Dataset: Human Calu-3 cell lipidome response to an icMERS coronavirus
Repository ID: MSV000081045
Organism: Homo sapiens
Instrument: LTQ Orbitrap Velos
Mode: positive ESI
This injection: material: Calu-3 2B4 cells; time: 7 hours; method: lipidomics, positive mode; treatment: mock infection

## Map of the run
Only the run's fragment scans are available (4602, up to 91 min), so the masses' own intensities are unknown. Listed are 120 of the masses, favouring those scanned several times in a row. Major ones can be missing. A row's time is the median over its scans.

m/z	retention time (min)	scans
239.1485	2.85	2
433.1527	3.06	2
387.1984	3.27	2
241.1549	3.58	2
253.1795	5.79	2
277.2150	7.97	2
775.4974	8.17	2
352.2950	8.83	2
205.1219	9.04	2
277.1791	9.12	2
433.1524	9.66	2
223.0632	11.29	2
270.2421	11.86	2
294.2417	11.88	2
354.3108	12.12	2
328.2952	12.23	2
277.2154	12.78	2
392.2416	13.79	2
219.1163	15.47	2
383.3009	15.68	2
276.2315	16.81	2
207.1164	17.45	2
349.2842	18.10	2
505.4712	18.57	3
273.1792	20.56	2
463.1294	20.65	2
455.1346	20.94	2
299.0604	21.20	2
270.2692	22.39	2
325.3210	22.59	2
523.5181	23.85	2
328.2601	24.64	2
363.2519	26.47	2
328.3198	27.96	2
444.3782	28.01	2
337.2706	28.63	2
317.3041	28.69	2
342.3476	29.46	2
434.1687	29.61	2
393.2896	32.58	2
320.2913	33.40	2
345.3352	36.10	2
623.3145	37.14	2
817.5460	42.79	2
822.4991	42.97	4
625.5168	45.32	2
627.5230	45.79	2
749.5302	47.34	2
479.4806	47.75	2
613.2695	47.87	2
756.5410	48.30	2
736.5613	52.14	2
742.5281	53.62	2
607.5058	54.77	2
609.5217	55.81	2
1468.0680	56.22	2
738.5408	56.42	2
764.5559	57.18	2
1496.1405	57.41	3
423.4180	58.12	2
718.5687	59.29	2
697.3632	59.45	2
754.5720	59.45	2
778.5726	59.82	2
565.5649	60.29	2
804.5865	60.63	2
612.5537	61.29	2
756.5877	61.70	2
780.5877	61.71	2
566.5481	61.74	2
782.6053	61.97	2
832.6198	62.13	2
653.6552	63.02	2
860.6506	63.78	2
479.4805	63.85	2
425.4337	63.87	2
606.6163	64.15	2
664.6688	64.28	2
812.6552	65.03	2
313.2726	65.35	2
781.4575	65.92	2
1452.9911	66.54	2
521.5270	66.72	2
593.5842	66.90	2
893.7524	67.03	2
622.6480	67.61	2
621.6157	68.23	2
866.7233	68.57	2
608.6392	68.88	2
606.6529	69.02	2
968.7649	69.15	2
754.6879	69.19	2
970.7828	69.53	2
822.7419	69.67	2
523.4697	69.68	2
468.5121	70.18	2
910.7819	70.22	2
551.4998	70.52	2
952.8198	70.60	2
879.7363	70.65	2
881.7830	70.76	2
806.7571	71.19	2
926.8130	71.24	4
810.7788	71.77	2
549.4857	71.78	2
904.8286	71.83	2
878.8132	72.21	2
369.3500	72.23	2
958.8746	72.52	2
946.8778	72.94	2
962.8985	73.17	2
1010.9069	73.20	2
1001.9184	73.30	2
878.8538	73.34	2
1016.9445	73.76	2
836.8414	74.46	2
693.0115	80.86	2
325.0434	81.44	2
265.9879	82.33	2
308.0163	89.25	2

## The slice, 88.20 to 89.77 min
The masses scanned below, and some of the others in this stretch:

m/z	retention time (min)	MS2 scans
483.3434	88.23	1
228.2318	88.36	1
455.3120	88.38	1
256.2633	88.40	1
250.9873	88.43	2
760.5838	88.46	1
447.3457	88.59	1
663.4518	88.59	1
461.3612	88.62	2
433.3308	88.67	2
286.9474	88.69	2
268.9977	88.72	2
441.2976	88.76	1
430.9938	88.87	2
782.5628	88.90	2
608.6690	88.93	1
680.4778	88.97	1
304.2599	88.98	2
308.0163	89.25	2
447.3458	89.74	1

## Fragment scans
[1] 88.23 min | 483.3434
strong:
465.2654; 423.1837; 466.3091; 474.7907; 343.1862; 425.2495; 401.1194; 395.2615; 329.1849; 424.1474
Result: Ion formula C29H48NaO4+; adduct and structure open. This scan alone may not settle the call.

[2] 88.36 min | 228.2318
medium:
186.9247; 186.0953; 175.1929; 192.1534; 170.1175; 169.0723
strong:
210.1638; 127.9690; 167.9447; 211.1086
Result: Tentative composition C14H30NO+. This scan alone may not settle the call. Much of the strong signal is not assigned to this ion.

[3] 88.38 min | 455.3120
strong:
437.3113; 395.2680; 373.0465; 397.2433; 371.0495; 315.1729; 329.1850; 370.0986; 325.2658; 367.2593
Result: Tentative composition C27H44NaO4+. This ion alone may not settle the call.

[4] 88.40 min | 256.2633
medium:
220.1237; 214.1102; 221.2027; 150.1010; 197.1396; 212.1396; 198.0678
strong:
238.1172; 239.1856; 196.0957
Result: Tentative composition C16H34NO+. This scan alone may not settle the call. Much of the strong signal is not assigned to this ion.

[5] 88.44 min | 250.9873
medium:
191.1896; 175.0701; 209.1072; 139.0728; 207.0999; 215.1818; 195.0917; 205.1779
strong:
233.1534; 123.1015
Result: Likely inorganic or metal-containing ion. This scan alone may not settle the call.

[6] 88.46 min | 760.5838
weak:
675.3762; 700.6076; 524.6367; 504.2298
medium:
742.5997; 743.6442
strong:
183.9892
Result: Tentative composition C42H83NO8P+. This scan alone may not settle the call.

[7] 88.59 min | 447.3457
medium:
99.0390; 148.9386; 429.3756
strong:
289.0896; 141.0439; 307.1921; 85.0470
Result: Tentative composition C28H47O4+. This scan alone may not settle the call. Much of the strong signal is not assigned to this ion.

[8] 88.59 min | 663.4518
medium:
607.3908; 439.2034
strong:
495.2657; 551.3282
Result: [M+H]+ of C42H63O4P; best candidate, uncertain: Tris(2,4-di-tert-butylphenyl)phosphate, CC(C)(C)c1ccc(OP(=O)(Oc2ccc(C(C)(C)C)cc2C(C)(C)C)Oc2ccc(C(C)(C)C)cc2C(C)(C)C)c(C(C)(C)C)c1. Class: Organic phosphoric acids and derivatives.
Annotated peaks: 607.3908 C38H56O4P+; 551.3282 C34H48O4P+; 495.2657 C30H40O4P+; 439.2034 C26H32O4P+
Candidates for C42H63O4P [M+H]+, with the chance of each: Tris(2,4-di-tert-butylphenyl)phosphate, CC(C)(C)c1ccc(OP(=O)(Oc2ccc(C(C)(C)C)cc2C(C)(C)C)Oc2ccc(C(C)(C)C)cc2C(C)(C)C)c(C(C)(C)C)c1: 54%; tris(3,5-ditert-butylphenyl) phosphate, CC(C)(C)c1cc(OP(=O)(Oc2cc(C(C)(C)C)cc(C(C)(C)C)c2)Oc2cc(C(C)(C)C)cc(C(C)(C)C)c2)cc(C(C)(C)C)c1: 4%; not listed: 42%

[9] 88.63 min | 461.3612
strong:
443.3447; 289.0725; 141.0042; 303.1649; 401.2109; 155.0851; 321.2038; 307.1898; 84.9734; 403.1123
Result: Tentative composition C29H49O4+. Much of the strong signal is not assigned to this ion.

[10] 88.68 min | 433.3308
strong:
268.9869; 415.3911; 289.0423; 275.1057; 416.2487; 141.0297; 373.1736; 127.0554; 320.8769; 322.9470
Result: Tentative composition C27H45O4+. This scan alone may not settle the call. Much of the strong signal is not assigned to this ion.

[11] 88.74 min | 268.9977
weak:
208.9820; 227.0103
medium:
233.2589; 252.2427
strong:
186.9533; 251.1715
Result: Reads as salt cluster ion (C6H9O6Na4+). This scan alone may not settle the call.

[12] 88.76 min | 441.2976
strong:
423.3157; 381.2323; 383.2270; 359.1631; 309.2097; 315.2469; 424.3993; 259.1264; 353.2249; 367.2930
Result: Tentative composition C28H41O4+. This scan alone may not settle the call.

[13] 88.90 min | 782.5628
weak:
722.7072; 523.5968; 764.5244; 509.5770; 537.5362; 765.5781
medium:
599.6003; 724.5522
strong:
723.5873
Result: Ion formula C42H82NNaO8P+; adduct and structure open. This scan alone may not settle the call. Much of the strong signal is not assigned to this ion.

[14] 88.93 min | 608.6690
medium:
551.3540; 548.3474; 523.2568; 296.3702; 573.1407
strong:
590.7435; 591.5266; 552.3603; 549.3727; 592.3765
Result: Tentative composition C41H86NO+. This scan alone may not settle the call.

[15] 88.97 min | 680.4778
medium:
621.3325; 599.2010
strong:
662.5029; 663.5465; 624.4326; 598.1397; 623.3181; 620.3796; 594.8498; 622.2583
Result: Tentative composition C42H67NO4P+. This ion alone may not settle the call. Much of the strong signal is not assigned to this ion.

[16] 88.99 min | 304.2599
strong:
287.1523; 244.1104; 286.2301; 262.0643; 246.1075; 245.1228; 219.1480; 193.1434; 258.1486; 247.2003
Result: Ion formula C18H35NNaO+; adduct and structure open. This ion alone may not settle the call. Much of the strong signal is not assigned to this ion.

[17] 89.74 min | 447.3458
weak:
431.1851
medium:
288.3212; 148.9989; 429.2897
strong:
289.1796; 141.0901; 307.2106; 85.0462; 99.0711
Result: Ion formula C28H47O4+; adduct and structure open.
Annotated peaks: 289.1796 C18H25O3+; 141.0901 C8H13O2+

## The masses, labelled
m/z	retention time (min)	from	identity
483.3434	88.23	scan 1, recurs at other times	probably C29H48NaO4+ (perhaps background, or a peak's tail)
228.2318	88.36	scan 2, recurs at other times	tentatively C14H30NO+ (the spectrum may be mixed) (perhaps background, or a peak's tail)
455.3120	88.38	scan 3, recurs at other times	tentatively C27H44NaO4+ (perhaps background, or a peak's tail)
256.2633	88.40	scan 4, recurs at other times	tentatively C16H34NO+ (the spectrum may be mixed) (perhaps background, or a peak's tail)
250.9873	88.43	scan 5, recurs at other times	probably an inorganic or metal-containing ion (perhaps background, or a peak's tail)
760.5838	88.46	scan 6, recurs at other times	tentatively C42H83NO8P+ (perhaps background, or a peak's tail)
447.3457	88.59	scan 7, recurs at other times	tentatively C28H47O4+ (the spectrum may be mixed) (perhaps background, or a peak's tail)
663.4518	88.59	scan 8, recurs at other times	tentatively Tris(2,4-di-tert-butylphenyl)phosphate, C42H63O4P [M+H]+, usually a lab contaminant (perhaps background, or a peak's tail)
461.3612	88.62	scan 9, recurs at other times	tentatively C29H49O4+ (the spectrum may be mixed) (perhaps background, or a peak's tail)
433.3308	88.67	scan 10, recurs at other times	tentatively C27H45O4+ (the spectrum may be mixed) (perhaps background, or a peak's tail)
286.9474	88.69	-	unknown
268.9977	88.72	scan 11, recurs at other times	probably a salt cluster ion (perhaps background, or a peak's tail)
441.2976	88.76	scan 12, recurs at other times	tentatively C28H41O4+ (perhaps background, or a peak's tail)
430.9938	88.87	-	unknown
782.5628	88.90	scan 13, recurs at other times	probably C42H82NNaO8P+ (the spectrum may be mixed) (perhaps background, or a peak's tail)
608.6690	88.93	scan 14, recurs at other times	tentatively C41H86NO+ (perhaps background, or a peak's tail)
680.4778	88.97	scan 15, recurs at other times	tentatively C42H67NO4P+ (the spectrum may be mixed) (perhaps background, or a peak's tail)
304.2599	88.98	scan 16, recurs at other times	probably C18H35NNaO+ (the spectrum may be mixed) (perhaps background, or a peak's tail)
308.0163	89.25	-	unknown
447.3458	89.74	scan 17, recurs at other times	C28H47O4+ (perhaps background, or a peak's tail)